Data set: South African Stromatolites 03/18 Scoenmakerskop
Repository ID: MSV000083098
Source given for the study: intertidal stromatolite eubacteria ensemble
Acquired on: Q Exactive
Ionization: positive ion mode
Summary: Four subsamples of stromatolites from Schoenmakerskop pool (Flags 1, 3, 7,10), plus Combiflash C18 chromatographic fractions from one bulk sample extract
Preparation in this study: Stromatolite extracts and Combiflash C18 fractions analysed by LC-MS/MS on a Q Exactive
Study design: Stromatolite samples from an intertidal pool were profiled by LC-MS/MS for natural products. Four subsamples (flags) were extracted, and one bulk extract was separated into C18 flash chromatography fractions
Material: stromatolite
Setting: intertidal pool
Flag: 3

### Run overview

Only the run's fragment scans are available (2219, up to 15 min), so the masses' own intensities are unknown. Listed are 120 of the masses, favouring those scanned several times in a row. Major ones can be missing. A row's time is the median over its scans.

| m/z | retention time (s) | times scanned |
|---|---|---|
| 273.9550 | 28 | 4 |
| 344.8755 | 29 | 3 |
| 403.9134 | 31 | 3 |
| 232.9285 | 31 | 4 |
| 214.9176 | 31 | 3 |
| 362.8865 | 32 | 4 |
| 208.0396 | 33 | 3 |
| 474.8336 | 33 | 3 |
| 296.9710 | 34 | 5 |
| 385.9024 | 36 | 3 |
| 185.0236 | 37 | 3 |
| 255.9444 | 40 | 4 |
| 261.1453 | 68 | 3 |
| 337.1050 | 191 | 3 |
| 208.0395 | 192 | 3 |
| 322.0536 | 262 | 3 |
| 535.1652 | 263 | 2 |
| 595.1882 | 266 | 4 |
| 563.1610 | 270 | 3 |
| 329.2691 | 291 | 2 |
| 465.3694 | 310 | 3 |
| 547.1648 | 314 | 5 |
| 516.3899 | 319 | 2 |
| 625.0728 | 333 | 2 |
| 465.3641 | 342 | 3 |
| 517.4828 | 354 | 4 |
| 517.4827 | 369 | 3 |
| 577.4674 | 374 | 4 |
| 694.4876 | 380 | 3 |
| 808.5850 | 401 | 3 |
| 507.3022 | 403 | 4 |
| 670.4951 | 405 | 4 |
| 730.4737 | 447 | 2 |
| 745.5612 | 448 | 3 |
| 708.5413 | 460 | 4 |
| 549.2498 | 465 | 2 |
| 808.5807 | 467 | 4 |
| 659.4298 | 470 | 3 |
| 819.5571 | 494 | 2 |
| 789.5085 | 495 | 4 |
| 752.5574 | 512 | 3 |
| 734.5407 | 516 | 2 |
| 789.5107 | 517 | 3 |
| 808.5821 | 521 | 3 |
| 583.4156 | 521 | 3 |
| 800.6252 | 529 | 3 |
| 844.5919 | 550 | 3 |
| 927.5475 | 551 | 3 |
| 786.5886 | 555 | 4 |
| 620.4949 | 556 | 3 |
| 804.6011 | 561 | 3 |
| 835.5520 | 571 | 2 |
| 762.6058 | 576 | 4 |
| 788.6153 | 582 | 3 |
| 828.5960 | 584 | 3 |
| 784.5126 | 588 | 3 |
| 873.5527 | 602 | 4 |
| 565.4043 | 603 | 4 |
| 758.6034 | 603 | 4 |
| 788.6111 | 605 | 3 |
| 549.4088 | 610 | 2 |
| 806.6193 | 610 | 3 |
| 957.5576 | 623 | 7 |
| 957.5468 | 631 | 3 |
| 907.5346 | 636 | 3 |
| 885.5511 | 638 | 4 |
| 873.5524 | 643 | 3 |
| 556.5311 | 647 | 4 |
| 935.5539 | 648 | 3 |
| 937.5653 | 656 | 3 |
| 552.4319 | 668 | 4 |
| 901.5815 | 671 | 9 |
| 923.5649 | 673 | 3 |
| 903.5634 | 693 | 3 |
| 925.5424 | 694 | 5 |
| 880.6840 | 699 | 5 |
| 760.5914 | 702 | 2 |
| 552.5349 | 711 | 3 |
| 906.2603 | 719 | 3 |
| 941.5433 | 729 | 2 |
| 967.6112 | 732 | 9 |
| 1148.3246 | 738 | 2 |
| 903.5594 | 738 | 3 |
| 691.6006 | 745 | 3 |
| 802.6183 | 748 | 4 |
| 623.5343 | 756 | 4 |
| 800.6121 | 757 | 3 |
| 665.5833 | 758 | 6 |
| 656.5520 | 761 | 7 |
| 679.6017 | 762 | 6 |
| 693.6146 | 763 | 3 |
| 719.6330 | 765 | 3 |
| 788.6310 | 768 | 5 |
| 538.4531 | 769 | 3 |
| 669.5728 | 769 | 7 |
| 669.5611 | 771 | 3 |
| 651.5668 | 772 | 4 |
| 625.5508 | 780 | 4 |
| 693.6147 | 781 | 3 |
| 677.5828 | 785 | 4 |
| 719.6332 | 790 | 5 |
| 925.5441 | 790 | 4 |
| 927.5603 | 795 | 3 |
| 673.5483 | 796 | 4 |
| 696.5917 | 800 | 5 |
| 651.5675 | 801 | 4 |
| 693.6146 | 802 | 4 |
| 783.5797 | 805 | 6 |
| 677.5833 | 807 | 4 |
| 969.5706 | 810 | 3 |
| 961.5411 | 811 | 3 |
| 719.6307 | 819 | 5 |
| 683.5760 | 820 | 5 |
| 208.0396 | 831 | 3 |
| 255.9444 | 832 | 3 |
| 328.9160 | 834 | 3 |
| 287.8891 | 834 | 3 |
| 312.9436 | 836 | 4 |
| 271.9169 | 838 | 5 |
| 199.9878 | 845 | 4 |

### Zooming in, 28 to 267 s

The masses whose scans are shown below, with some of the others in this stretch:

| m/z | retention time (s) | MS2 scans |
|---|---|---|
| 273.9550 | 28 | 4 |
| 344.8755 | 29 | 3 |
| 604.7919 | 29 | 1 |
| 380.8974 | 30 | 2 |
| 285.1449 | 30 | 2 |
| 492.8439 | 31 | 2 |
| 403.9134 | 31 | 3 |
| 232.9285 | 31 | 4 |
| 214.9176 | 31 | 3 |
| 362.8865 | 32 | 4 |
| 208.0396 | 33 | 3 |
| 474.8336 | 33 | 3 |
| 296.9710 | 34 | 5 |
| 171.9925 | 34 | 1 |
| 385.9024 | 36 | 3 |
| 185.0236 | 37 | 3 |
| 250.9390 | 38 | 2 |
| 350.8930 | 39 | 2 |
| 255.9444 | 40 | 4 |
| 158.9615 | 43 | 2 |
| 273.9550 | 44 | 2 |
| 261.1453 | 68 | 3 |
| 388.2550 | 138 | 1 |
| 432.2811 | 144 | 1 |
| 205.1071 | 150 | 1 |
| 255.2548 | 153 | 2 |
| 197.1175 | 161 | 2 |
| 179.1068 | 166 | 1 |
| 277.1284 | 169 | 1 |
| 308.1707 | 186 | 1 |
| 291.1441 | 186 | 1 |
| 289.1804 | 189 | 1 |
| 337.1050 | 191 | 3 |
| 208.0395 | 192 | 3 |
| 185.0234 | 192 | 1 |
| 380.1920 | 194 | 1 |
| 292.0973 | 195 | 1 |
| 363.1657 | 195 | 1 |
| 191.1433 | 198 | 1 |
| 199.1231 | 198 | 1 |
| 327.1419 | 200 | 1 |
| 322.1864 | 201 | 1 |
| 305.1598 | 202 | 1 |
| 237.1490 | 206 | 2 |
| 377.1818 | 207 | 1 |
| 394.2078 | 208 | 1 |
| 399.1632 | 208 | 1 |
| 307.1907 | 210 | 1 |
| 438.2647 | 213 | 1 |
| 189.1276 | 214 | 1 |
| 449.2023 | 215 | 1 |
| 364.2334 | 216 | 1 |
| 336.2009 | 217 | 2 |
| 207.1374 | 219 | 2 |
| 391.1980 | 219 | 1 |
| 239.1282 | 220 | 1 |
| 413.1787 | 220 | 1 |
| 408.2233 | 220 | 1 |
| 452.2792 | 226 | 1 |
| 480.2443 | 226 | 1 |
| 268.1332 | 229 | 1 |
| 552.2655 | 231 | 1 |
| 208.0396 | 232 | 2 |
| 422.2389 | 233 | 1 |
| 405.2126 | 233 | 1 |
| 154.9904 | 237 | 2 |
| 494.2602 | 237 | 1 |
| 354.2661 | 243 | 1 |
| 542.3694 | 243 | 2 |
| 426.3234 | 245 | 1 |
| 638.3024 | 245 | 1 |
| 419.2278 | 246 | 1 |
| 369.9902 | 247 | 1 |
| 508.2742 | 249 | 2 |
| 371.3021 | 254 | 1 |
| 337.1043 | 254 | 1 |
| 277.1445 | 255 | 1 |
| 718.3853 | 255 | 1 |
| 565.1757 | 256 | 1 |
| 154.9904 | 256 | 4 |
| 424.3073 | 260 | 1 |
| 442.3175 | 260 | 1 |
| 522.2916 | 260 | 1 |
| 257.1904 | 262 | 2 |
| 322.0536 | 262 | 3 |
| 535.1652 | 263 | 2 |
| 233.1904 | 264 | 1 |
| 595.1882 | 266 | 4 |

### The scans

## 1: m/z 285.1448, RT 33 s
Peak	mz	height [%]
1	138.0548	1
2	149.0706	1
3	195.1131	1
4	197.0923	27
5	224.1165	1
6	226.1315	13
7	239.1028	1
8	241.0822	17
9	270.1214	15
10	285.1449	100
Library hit: Palythene; C13H20N2O5; [M+H]+; CC=CNC1=C(OC)C(=NCC(=O)O)CC(O)(CO)C1. The isomer CCC=NC1=C(OC)C(=NCC(=O)O)CC(O)(CO)C1 fits about as well. Compound class: Organic acids and derivatives > Carboxylic acids and derivatives.
Peak assignments: m/z 138.0548 C7H8NO2+ (loss of C6H13NO3); m/z 195.1131 C10H15N2O2+ (loss of C3H6O3); m/z 197.0923 C9H13N2O3+ (loss of C4H8O2); m/z 226.1315 C11H18N2O3+•; m/z 239.1028 C11H15N2O4+ (loss of C2H6O); m/z 241.0822 C10H13N2O5+ (loss of C3H8); m/z 270.1214 C12H18N2O5+•; m/z 285.1449 precursor

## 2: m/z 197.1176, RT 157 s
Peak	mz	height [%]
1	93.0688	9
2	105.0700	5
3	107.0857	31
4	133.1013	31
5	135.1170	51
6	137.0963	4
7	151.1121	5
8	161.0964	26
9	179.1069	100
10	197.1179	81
Loliolide, C11H16O3, [M+H]+, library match (level 2). SMILES CC1(C)CC(O)CC2(C)OC(=O)C=C12. Class: Benzofurans.
Peak assignments: m/z 105.0700 C8H9+ (loss of C3H8O3); m/z 107.0857 C8H11+ (loss of C3H6O3); m/z 133.1013 C10H13+ (loss of CH2O2 + H2O); m/z 135.1170 C10H15+ (loss of CH2O3); m/z 137.0963 C9H13O+ (loss of C2H4O2); m/z 151.1121 C10H15O+ (loss of CH2O2); m/z 161.0964 C11H13O+ (loss of 2 H2O); m/z 179.1069 C11H15O2+ (loss of H2O); m/z 197.1179 precursor

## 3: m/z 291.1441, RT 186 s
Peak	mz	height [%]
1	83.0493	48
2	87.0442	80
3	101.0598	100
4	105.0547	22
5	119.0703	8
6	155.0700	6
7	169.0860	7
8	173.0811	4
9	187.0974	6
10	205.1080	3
Likely formula C13H22O7 ([M+H]+, ion C13H23O7+). Confidence 0.99.
Peak assignments: m/z 83.0493 C5H7O+; m/z 87.0442 C4H7O2+; m/z 101.0598 C5H9O2+ (loss of C8H14O5); m/z 105.0547 C4H9O3+ (loss of C9H14O4); m/z 119.0703 C5H11O3+ (loss of C8H12O4); m/z 155.0700 C8H11O3+ (loss of C5H12O4); m/z 169.0860 C9H13O3+ (loss of C4H10O4); m/z 173.0811 C8H13O4+ (loss of C5H10O3); m/z 187.0974 C9H15O4+ (loss of C4H8O3)

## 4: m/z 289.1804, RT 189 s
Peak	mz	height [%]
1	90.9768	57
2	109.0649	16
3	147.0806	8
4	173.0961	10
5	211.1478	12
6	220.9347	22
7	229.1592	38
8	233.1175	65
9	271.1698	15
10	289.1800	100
The ion is C18H25O3+. Confidence 0.99.
Peak assignments: m/z 109.0649 C7H9O+ (loss of C11H16O2); m/z 147.0806 C10H11O+ (loss of C8H14O2); m/z 173.0961 C12H13O+ (loss of C6H12O2); m/z 211.1478 C16H19+ (loss of C2H6O3); m/z 229.1592 C16H21O+ (loss of C2H4O2); m/z 233.1175 C14H17O3+ (loss of C4H8); m/z 271.1698 C18H23O2+ (loss of H2O); m/z 289.1800 precursor

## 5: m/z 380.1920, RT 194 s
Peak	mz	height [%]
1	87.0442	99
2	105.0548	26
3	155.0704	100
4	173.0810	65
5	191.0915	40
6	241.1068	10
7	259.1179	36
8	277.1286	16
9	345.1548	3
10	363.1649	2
Likely formula C16H26O9 ([M+NH4]+, ion C16H30NO9+). Confidence 1.00. Class: Carboxylic acids and derivatives.
Peak assignments: m/z 87.0442 C4H7O2+; m/z 105.0548 C4H9O3+; m/z 155.0704 C8H11O3+; m/z 173.0810 C8H13O4+; m/z 191.0915 C8H15O5+ (loss of C8H15NO4); m/z 259.1179 C12H19O6+ (loss of C4H11NO3); m/z 277.1286 C12H21O7+ (loss of C4H9NO2)
Candidates for C16H26O9 [M+NH4]+, with the chance of each: CC(O)CC(=O)OC(C)CC(=O)OC(C)CC(=O)OC(C)CC(=O)O 52%; other 48%

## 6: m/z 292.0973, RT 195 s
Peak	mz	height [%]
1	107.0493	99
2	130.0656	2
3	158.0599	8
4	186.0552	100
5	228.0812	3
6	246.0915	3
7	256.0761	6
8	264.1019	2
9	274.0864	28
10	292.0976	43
The ion is C18H14NO3+. Confidence 1.00.
Peak assignments: m/z 107.0493 C7H7O+ (loss of C11H7NO2); m/z 158.0599 C10H8NO+ (loss of C8H6O2); m/z 186.0552 C11H8NO2+ (loss of C7H6O); m/z 256.0761 C18H10NO+ (loss of 2 H2O); m/z 274.0864 C18H12NO2+ (loss of H2O); m/z 292.0976 precursor

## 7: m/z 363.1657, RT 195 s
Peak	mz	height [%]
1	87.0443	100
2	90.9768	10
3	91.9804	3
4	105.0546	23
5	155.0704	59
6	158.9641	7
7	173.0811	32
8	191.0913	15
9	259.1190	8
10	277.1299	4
Comes out with scan 5, and together they fit one molecule, C16H26O9, as [M+NH4]+ there and [M+H]+ here. [M+H]+ of C16H26O9; a weak lead is CC(O)CC(=O)OC(C)CC(=O)OC(C)CC(=O)OC(C)CC(=O)O or something close to it. Confidence 0.53. Class: Carboxylic acids and derivatives.
Peak assignments: m/z 87.0443 C4H7O2+; m/z 105.0546 C4H9O3+; m/z 155.0704 C8H11O3+; m/z 173.0811 C8H13O4+ (loss of C8H14O5); m/z 191.0913 C8H15O5+ (loss of C8H12O4); m/z 259.1190 C12H19O6+ (loss of C4H8O3)
Candidates for C16H26O9 [M+H]+, with the chance of each: CC(O)CC(=O)OC(C)CC(=O)OC(C)CC(=O)OC(C)CC(=O)O 38%; other 62%

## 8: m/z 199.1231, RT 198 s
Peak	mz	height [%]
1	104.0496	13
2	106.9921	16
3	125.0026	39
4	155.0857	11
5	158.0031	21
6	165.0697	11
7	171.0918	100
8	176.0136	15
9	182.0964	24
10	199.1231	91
The ion is C13H15N2+. Confidence 0.96.
Peak assignments: m/z 104.0496 C7H6N+ (loss of C6H9N); m/z 155.0857 C12H11+ (loss of CH4N2); m/z 171.0918 C11H11N2+ (loss of C2H4); m/z 182.0964 C13H12N+ (loss of NH3); m/z 199.1231 precursor

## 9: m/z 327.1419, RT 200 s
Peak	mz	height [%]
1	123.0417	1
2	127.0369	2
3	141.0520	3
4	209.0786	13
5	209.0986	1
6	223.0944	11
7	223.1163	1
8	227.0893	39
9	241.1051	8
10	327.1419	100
Likely formula C14H24O7 ([M+Na]+, ion C14H24NaO7+). Confidence 0.99.
Peak assignments: m/z 127.0369 C4H8NaO3+; m/z 141.0520 C5H10NaO3+ (loss of C9H14O4); m/z 209.0786 C9H14NaO4+ (loss of C5H10O3); m/z 223.0944 C10H16NaO4+ (loss of C4H8O3); m/z 227.0893 C9H16NaO5+ (loss of C5H8O2); m/z 241.1051 C10H18NaO5+ (loss of C4H6O2); m/z 327.1419 precursor

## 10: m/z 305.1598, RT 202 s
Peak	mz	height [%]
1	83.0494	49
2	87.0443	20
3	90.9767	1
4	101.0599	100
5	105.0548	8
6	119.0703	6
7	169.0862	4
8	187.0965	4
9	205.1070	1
Elutes with scan 9, and the two masses fit one molecule, C14H24O7, as [M+Na]+ there and [M+H]+ here. That would make the ion C14H25O7+.
Peak assignments: m/z 83.0494 C5H7O+; m/z 87.0443 C4H7O2+; m/z 101.0599 C5H9O2+; m/z 105.0548 C4H9O3+; m/z 119.0703 C5H11O3+ (loss of C9H14O4); m/z 169.0862 C9H13O3+ (loss of C5H12O4); m/z 187.0965 C9H15O4+ (loss of C5H10O3)

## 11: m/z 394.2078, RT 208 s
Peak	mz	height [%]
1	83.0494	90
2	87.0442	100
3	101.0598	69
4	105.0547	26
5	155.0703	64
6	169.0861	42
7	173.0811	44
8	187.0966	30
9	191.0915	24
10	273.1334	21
Likely formula C17H28O9 ([M+NH4]+, ion C17H32NO9+). Confidence 1.00. Class: Carboxylic acids and derivatives.
Peak assignments: m/z 83.0494 C5H7O+; m/z 87.0442 C4H7O2+; m/z 101.0598 C5H9O2+; m/z 105.0547 C4H9O3+; m/z 155.0703 C8H11O3+; m/z 169.0861 C9H13O3+; m/z 173.0811 C8H13O4+; m/z 187.0966 C9H15O4+; m/z 191.0915 C8H15O5+; m/z 273.1334 C13H21O6+ (loss of C4H11NO3)
Candidates for C17H28O9 [M+NH4]+, with the chance of each: CCC(O)CC(=O)OC(C)CC(=O)OC(C)CC(=O)OC(C)CC(=O)O (in silico) 9%; COC(=O)CC(C)OC(=O)CC(C)OC(=O)CC(C)OC(=O)CC(C)O (in silico) 3%; other 88%

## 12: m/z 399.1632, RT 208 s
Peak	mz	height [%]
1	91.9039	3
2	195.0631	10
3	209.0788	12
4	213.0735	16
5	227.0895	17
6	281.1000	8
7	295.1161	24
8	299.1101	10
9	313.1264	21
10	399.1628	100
Comes out with scan 11, and the two masses fit one molecule, C17H28O9, as [M+NH4]+ there and [M+Na]+ here. That would make the ion C17H28NaO9+.
Peak assignments: m/z 195.0631 C8H12NaO4+; m/z 209.0788 C9H14NaO4+ (loss of C8H14O5); m/z 213.0735 C8H14NaO5+ (loss of C9H14O4); m/z 227.0895 C9H16NaO5+ (loss of C8H12O4); m/z 281.1000 C12H18NaO6+ (loss of C5H10O3); m/z 295.1161 C13H20NaO6+ (loss of C4H8O3); m/z 299.1101 C12H20NaO7+ (loss of C5H8O2); m/z 313.1264 C13H22NaO7+ (loss of C4H6O2); m/z 399.1628 precursor
Candidates for C17H28O9 [M+Na]+, with the chance of each: COC(=O)CC(C)OC(=O)CC(C)OC(=O)CC(C)OC(=O)CC(C)O (in silico) 20%; other 80%

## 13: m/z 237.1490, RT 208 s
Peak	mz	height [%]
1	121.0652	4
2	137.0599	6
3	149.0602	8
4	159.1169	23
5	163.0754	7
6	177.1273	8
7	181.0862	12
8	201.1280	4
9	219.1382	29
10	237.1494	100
Likely formula C14H20O3 ([M+H]+, ion C14H21O3+). Confidence 0.87.
Peak assignments: m/z 121.0652 C8H9O+ (loss of C6H12O2); m/z 137.0599 C8H9O2+ (loss of C6H12O); m/z 149.0602 C9H9O2+ (loss of C5H12O); m/z 159.1169 C12H15+ (loss of C2H6O3); m/z 163.0754 C10H11O2+ (loss of C4H10O); m/z 177.1273 C12H17O+ (loss of C2H4O2); m/z 181.0862 C10H13O3+ (loss of C4H8); m/z 201.1280 C14H17O+ (loss of 2 H2O); m/z 219.1382 C14H19O2+ (loss of H2O); m/z 237.1494 precursor

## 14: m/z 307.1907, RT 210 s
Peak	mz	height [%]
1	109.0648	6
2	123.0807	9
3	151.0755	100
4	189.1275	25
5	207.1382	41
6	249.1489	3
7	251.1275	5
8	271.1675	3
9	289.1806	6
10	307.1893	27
The ion is C18H27O4+. Confidence 0.97.
Peak assignments: m/z 109.0648 C7H9O+ (loss of C11H18O3); m/z 123.0807 C8H11O+ (loss of C10H16O3); m/z 151.0755 C9H11O2+ (loss of C9H16O2); m/z 189.1275 C13H17O+ (loss of C5H10O3); m/z 207.1382 C13H19O2+ (loss of C5H8O2); m/z 251.1275 C14H19O4+ (loss of C4H8); m/z 289.1806 C18H25O3+ (loss of H2O); m/z 307.1893 precursor

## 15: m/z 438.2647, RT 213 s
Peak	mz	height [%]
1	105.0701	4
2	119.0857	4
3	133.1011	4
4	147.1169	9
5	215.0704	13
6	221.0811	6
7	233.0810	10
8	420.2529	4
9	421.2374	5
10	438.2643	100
Tentative composition C27H36NO4+. Confidence 0.83.
Peak assignments: m/z 105.0701 C8H9+; m/z 119.0857 C9H11+; m/z 133.1011 C10H13+; m/z 147.1169 C11H15+; m/z 215.0704 C13H11O3+; m/z 221.0811 C12H13O4+; m/z 233.0810 C13H13O4+; m/z 420.2529 C27H34NO3+ (loss of H2O); m/z 421.2374 C27H33O4+ (loss of NH3); m/z 438.2643 precursor

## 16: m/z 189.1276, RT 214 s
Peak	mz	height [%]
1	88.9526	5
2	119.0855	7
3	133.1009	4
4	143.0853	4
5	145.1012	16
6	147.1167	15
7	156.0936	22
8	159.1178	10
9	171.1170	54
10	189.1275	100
The ion is C13H17O+. Confidence 1.00.
Peak assignments: m/z 119.0855 C9H11+ (loss of C4H6O); m/z 133.1009 C10H13+ (loss of C3H4O); m/z 143.0853 C11H11+ (loss of C2H6O); m/z 145.1012 C11H13+ (loss of C2H4O); m/z 147.1167 C11H15+ (loss of C2H2O); m/z 156.0936 C12H12+•; m/z 159.1178 C12H15+ (loss of CH2O); m/z 171.1170 C13H15+ (loss of H2O); m/z 189.1275 precursor

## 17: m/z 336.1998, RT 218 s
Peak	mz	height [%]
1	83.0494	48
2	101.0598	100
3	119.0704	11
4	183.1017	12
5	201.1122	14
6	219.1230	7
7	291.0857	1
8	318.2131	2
Likely formula C15H26O7 ([M+NH4]+, ion C15H30NO7+). Confidence 0.99.
Peak assignments: m/z 83.0494 C5H7O+; m/z 101.0598 C5H9O2+; m/z 119.0704 C5H11O3+; m/z 183.1017 C10H15O3+; m/z 201.1122 C10H17O4+ (loss of C5H13NO3); m/z 219.1230 C10H19O5+ (loss of C5H11NO2)

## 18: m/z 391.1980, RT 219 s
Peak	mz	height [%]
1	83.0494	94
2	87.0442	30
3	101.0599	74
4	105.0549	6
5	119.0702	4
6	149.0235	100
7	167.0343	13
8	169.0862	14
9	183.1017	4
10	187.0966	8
Likely formula C18H30O9 ([M+H]+, ion C18H31O9+). Confidence 0.98. Class: Carboxylic acids and derivatives.
Peak assignments: m/z 83.0494 C5H7O+; m/z 87.0442 C4H7O2+; m/z 101.0599 C5H9O2+; m/z 105.0549 C4H9O3+; m/z 149.0235 C8H5O3+; m/z 167.0343 C8H7O4+; m/z 169.0862 C9H13O3+; m/z 187.0966 C9H15O4+

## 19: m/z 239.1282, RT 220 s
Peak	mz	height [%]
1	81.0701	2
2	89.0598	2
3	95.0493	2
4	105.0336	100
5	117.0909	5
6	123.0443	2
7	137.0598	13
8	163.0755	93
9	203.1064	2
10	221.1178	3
Likely formula C13H18O4 ([M+H]+, ion C13H19O4+). Confidence 0.97. Class: Benzene and substituted derivatives.
Peak assignments: m/z 105.0336 C7H5O+ (loss of C6H14O3); m/z 117.0909 C6H13O2+ (loss of C7H6O2); m/z 137.0598 C8H9O2+ (loss of C5H10O2); m/z 163.0755 C10H11O2+ (loss of C3H8O2)

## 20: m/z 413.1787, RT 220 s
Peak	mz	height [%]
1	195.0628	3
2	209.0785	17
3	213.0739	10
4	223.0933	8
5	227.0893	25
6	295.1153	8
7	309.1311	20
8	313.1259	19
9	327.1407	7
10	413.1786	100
Elutes with scan 18, and the two masses fit one molecule, C18H30O9, as [M+H]+ there and [M+Na]+ here. That would make the ion C18H30NaO9+.
Peak assignments: m/z 195.0628 C8H12NaO4+; m/z 209.0785 C9H14NaO4+; m/z 213.0739 C8H14NaO5+; m/z 223.0933 C10H16NaO4+ (loss of C8H14O5); m/z 227.0893 C9H16NaO5+ (loss of C9H14O4); m/z 295.1153 C13H20NaO6+ (loss of C5H10O3); m/z 309.1311 C14H22NaO6+ (loss of C4H8O3); m/z 313.1259 C13H22NaO7+ (loss of C5H8O2); m/z 327.1407 C14H24NaO7+ (loss of C4H6O2); m/z 413.1786 precursor

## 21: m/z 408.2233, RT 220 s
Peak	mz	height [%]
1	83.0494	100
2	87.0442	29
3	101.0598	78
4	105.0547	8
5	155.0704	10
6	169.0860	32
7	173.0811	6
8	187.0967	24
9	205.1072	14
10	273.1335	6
Comes out with scan 18, and the two masses fit one molecule, C18H30O9, as [M+H]+ there and [M+NH4]+ here. So this ion is probably C18H34NO9+.
Peak assignments: m/z 83.0494 C5H7O+; m/z 87.0442 C4H7O2+; m/z 101.0598 C5H9O2+; m/z 105.0547 C4H9O3+; m/z 155.0704 C8H11O3+; m/z 169.0860 C9H13O3+; m/z 173.0811 C8H13O4+; m/z 187.0967 C9H15O4+; m/z 205.1072 C9H17O5+; m/z 273.1335 C13H21O6+ (loss of C5H13NO3)

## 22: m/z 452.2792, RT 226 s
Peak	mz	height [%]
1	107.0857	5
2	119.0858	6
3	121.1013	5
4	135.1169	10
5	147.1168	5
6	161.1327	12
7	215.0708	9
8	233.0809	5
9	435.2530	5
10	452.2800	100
The ion is C28H38NO4+. Confidence 0.99.
Peak assignments: m/z 107.0857 C8H11+; m/z 119.0858 C9H11+; m/z 121.1013 C9H13+; m/z 135.1169 C10H15+; m/z 147.1168 C11H15+; m/z 161.1327 C12H17+; m/z 215.0708 C13H11O3+; m/z 233.0809 C13H13O4+; m/z 435.2530 C28H35O4+ (loss of NH3); m/z 452.2800 precursor

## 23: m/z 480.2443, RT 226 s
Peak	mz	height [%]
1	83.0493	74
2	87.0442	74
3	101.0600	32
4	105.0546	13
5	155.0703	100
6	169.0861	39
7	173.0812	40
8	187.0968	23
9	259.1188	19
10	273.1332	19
Likely formula C21H34O11 ([M+NH4]+, ion C21H38NO11+). Confidence 1.00. Class: Carboxylic acids and derivatives.
Peak assignments: m/z 83.0493 C5H7O+; m/z 87.0442 C4H7O2+; m/z 101.0600 C5H9O2+; m/z 105.0546 C4H9O3+; m/z 155.0703 C8H11O3+; m/z 169.0861 C9H13O3+; m/z 173.0812 C8H13O4+; m/z 187.0968 C9H15O4+; m/z 259.1188 C12H19O6+; m/z 273.1332 C13H21O6+

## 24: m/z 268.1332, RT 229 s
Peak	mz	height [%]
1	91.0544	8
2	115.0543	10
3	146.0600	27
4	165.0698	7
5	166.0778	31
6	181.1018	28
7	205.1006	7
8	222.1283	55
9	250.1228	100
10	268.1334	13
Likely formula C17H17NO2 ([M+H]+, ion C17H18NO2+). Confidence 0.84.
Peak assignments: m/z 91.0544 C7H7+ (loss of C10H11NO2); m/z 115.0543 C9H7+ (loss of C8H11NO2); m/z 146.0600 C9H8NO+ (loss of C8H10O); m/z 165.0698 C13H9+ (loss of C4H9NO2); m/z 166.0778 C13H10+•; m/z 181.1018 C14H13+ (loss of C3H5NO2); m/z 205.1006 C16H13+ (loss of CH5NO2); m/z 222.1283 C16H16N+ (loss of CH2O2); m/z 250.1228 C17H16NO+ (loss of H2O); m/z 268.1334 precursor

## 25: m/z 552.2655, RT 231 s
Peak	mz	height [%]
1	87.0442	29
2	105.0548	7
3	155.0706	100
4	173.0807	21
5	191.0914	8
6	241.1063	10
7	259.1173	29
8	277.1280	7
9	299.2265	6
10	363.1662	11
Likely formula C24H38O13 ([M+NH4]+, ion C24H42NO13+). Confidence 1.00. Class: Carboxylic acids and derivatives.
Peak assignments: m/z 87.0442 C4H7O2+; m/z 105.0548 C4H9O3+; m/z 155.0706 C8H11O3+; m/z 173.0807 C8H13O4+; m/z 191.0914 C8H15O5+; m/z 241.1063 C12H17O5+; m/z 259.1173 C12H19O6+; m/z 277.1280 C12H21O7+; m/z 363.1662 C16H27O9+ (loss of C8H15NO4)
Candidates for C24H38O13 [M+NH4]+, with the chance of each: CC(O)CC(=O)OC(C)CC(=O)OC(C)CC(=O)OC(C)CC(=O)OC(C)CC(=O)OC(C)CC(=O)O 51%; other 49%

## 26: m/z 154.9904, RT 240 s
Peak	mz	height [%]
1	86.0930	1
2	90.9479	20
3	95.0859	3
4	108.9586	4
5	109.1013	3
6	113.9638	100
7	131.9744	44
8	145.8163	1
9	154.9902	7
Reads as inorganic or metal-containing ion. Confidence 0.80.

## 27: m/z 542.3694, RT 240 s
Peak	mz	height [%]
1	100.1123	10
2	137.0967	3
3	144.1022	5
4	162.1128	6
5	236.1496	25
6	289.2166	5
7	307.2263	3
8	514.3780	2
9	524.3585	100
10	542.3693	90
Tentative composition C29H52NO8+. Confidence 0.63.
Peak assignments: m/z 100.1123 C6H14N+; m/z 144.1022 C7H14NO2+; m/z 162.1128 C7H16NO3+; m/z 236.1496 C10H22NO5+; m/z 289.2166 C19H29O2+; m/z 524.3585 C29H50NO7+ (loss of H2O); m/z 542.3693 precursor

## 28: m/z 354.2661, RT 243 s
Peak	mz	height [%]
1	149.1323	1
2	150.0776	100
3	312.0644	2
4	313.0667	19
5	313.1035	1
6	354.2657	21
Candidate ion formulas, none certain: C21H32N5+, score 0.24. Small ions: 150.0776 C6H8N5+.

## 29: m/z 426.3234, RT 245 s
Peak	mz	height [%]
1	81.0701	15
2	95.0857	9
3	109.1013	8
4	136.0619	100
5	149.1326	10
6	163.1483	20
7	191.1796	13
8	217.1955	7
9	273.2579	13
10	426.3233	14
Tentative composition C25H40N5O+. Confidence 0.66.
Peak assignments: m/z 81.0701 C6H9+; m/z 95.0857 C7H11+; m/z 109.1013 C8H13+; m/z 136.0619 C5H6N5+; m/z 149.1326 C11H17+; m/z 163.1483 C12H19+; m/z 191.1796 C14H23+; m/z 217.1955 C16H25+; m/z 273.2579 C20H33+ (loss of C5H7N5O); m/z 426.3233 precursor

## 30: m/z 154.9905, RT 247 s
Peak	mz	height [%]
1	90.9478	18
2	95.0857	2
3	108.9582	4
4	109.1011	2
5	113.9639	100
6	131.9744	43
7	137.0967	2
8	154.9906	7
Reads as iron adduct ion (FeC4H7N2O+). Confidence 0.92.

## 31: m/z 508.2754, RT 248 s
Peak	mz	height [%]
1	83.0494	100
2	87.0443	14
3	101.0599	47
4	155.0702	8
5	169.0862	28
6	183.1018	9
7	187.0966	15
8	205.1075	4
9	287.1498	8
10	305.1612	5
Likely formula C23H38O11 ([M+NH4]+, ion C23H42NO11+). Confidence 1.00. Class: Carboxylic acids and derivatives.
Peak assignments: m/z 83.0494 C5H7O+; m/z 87.0443 C4H7O2+; m/z 101.0599 C5H9O2+; m/z 155.0702 C8H11O3+; m/z 169.0862 C9H13O3+; m/z 183.1018 C10H15O3+; m/z 187.0966 C9H15O4+; m/z 287.1498 C14H23O6+; m/z 305.1612 C14H25O7+

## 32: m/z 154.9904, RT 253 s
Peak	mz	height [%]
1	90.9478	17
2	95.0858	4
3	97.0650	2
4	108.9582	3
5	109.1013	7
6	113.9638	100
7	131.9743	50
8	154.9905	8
Reads as iron adduct ion (FeC4H7N2O+). Confidence 0.92.

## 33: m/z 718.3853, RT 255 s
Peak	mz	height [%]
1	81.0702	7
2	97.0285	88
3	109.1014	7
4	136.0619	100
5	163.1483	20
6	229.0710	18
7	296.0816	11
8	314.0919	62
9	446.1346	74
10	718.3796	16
Small ions: 163.1483 C12H19+, 136.0619 C5H6N5+, 109.1014 C8H13+, 97.0285 C5H5O2+, 81.0702 C6H9+.

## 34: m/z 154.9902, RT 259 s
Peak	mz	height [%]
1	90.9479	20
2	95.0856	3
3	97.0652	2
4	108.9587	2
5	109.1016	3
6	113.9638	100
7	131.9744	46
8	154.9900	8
Reads as iron adduct ion (FeC4H7N2O+). Confidence 0.92.

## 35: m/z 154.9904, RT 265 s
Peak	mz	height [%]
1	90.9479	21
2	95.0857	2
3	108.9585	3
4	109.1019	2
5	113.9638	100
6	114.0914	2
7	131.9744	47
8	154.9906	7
Reads as inorganic or metal-containing ion. Confidence 0.80.

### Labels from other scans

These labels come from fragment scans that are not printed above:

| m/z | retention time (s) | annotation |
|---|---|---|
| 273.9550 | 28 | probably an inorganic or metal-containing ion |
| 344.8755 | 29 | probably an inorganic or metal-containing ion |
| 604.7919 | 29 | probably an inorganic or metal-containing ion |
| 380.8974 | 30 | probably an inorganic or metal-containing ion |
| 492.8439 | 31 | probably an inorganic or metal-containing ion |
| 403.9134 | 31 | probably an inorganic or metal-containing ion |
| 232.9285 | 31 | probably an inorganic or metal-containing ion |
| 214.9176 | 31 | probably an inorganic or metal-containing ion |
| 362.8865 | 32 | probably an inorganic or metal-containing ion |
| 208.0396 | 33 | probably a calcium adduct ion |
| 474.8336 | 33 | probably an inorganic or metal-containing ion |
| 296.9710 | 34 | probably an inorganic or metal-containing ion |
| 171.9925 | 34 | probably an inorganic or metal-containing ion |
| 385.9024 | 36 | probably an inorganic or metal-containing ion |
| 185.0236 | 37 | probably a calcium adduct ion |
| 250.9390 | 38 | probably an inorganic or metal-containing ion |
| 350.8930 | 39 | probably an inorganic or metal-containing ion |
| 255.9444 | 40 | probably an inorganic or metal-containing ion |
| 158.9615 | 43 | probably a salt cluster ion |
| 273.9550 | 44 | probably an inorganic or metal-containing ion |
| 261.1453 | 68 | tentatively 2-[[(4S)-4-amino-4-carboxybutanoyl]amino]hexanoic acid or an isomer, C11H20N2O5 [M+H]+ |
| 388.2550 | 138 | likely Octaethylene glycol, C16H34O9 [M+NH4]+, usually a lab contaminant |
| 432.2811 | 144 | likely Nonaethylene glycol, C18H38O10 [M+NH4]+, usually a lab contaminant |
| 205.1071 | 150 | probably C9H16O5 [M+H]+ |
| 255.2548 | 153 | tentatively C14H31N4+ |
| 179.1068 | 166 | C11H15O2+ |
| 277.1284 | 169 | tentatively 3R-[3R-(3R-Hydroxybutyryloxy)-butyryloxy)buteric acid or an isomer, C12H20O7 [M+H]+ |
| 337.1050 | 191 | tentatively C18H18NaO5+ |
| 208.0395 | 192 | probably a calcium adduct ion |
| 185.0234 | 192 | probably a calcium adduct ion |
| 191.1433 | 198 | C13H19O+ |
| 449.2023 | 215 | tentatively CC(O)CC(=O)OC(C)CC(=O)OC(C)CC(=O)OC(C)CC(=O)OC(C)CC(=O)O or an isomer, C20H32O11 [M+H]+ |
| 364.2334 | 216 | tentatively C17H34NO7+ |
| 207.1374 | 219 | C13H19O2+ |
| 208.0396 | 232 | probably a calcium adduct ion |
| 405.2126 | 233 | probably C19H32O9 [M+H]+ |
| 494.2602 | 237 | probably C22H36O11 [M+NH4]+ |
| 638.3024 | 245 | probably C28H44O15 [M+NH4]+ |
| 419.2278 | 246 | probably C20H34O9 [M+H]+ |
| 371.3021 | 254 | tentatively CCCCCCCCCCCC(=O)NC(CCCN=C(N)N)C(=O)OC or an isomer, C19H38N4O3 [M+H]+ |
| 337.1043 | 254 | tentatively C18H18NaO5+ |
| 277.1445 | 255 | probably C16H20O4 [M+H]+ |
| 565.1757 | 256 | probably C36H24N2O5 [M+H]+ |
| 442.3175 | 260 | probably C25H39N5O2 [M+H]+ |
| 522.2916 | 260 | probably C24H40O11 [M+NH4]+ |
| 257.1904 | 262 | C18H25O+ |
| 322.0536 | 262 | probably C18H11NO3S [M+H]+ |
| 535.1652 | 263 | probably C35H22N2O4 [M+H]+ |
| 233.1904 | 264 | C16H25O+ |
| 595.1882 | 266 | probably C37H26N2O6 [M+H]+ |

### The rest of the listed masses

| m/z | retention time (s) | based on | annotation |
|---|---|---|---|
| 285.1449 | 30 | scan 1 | putatively Palythene or an isomer, C13H20N2O5 [M+H]+ |
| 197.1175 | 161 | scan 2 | putatively Loliolide, C11H16O3 [M+H]+ |
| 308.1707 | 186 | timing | probably [M+NH4]+ of the molecule that gives 291.1441 (C13H22O7) |
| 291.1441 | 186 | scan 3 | probably C13H22O7 [M+H]+ |
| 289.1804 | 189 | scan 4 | C18H25O3+ |
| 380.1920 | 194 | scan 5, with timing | probably [M+NH4]+ of the molecule that gives 363.1657 (C16H26O9) |
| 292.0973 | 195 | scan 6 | C18H14NO3+ |
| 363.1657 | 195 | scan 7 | tentatively CC(O)CC(=O)OC(C)CC(=O)OC(C)CC(=O)OC(C)CC(=O)O or an isomer, C16H26O9 [M+H]+ |
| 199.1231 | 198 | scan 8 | C13H15N2+ |
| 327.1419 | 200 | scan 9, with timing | probably [M+Na]+ of the molecule that gives 305.1598 (C14H24O7) |
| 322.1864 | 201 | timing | probably [M+NH4]+ of the molecule that gives 305.1598 (C14H24O7) |
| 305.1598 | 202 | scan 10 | probably C14H24O7 [M+H]+ |
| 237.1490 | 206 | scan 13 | probably C14H20O3 [M+H]+ |
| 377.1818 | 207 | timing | probably [M+H]+ of the molecule that gives 394.2078 (C17H28O9) |
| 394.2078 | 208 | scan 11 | probably C17H28O9 [M+NH4]+ |
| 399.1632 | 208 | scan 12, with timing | probably [M+Na]+ of the molecule that gives 394.2078 (C17H28O9) |
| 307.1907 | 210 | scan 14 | C18H27O4+ |
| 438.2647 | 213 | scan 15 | tentatively C27H36NO4+ |
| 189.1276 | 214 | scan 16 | C13H17O+ |
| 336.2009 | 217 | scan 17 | probably C15H26O7 [M+NH4]+ |
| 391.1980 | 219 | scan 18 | probably C18H30O9 [M+H]+ |
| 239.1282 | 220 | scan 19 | probably C13H18O4 [M+H]+ |
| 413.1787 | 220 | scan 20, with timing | probably [M+Na]+ of the molecule that gives 391.1980 (C18H30O9) |
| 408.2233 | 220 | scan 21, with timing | probably [M+NH4]+ of the molecule that gives 391.1980 (C18H30O9) |
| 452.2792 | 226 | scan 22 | C28H38NO4+ |
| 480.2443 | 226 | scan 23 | probably C21H34O11 [M+NH4]+ |
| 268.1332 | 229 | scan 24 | probably C17H17NO2 [M+H]+ |
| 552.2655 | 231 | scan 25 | probably C24H38O13 [M+NH4]+ |
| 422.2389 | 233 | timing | probably [M+NH4]+ of the molecule that gives 405.2126 (C19H32O9) |
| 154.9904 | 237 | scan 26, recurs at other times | probably an inorganic or metal-containing ion (perhaps background, or a peak's tail) |
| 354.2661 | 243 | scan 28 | unknown |
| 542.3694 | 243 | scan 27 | tentatively C29H52NO8+ |
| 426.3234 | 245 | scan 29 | tentatively C25H40N5O+ |
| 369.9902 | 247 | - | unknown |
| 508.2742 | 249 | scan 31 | probably C23H38O11 [M+NH4]+ |
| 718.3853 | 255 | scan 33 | unknown |
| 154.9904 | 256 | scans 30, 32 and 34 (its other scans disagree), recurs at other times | probably an iron adduct ion (perhaps background, or a peak's tail) |
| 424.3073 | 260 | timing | probably [M+H-H2O]+ of the molecule that gives 442.3175 (C25H39N5O2) |

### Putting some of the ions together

- At 186 s, 2 masses probably come from one molecule, C13H22O7: 291.1441 [M+H]+ and 308.1707 [M+NH4]+.
- At 195 s, 2 masses probably come from one molecule, tentatively CC(O)CC(=O)OC(C)CC(=O)OC(C)CC(=O)OC(C)CC(=O)O or an isomer (C16H26O9): 363.1657 [M+H]+ and 380.1920 [M+NH4]+.
- At 202 s, 3 masses probably come from one molecule, C14H24O7: 305.1598 [M+H]+, 327.1419 [M+Na]+ and 322.1864 [M+NH4]+.
- At 208 s, 3 masses probably come from one molecule, C17H28O9: 394.2078 [M+NH4]+, 377.1818 [M+H]+ and 399.1632 [M+Na]+.
- At 219 s, 3 masses probably come from one molecule, C18H30O9: 391.1980 [M+H]+, 413.1787 [M+Na]+ and 408.2233 [M+NH4]+.
- At 233 s, 2 masses probably come from one molecule, C19H32O9: 405.2126 [M+H]+ and 422.2389 [M+NH4]+.
- At 260 s, 2 masses probably come from one molecule, C25H39N5O2: 442.3175 [M+H]+ and 424.3073 [M+H-H2O]+.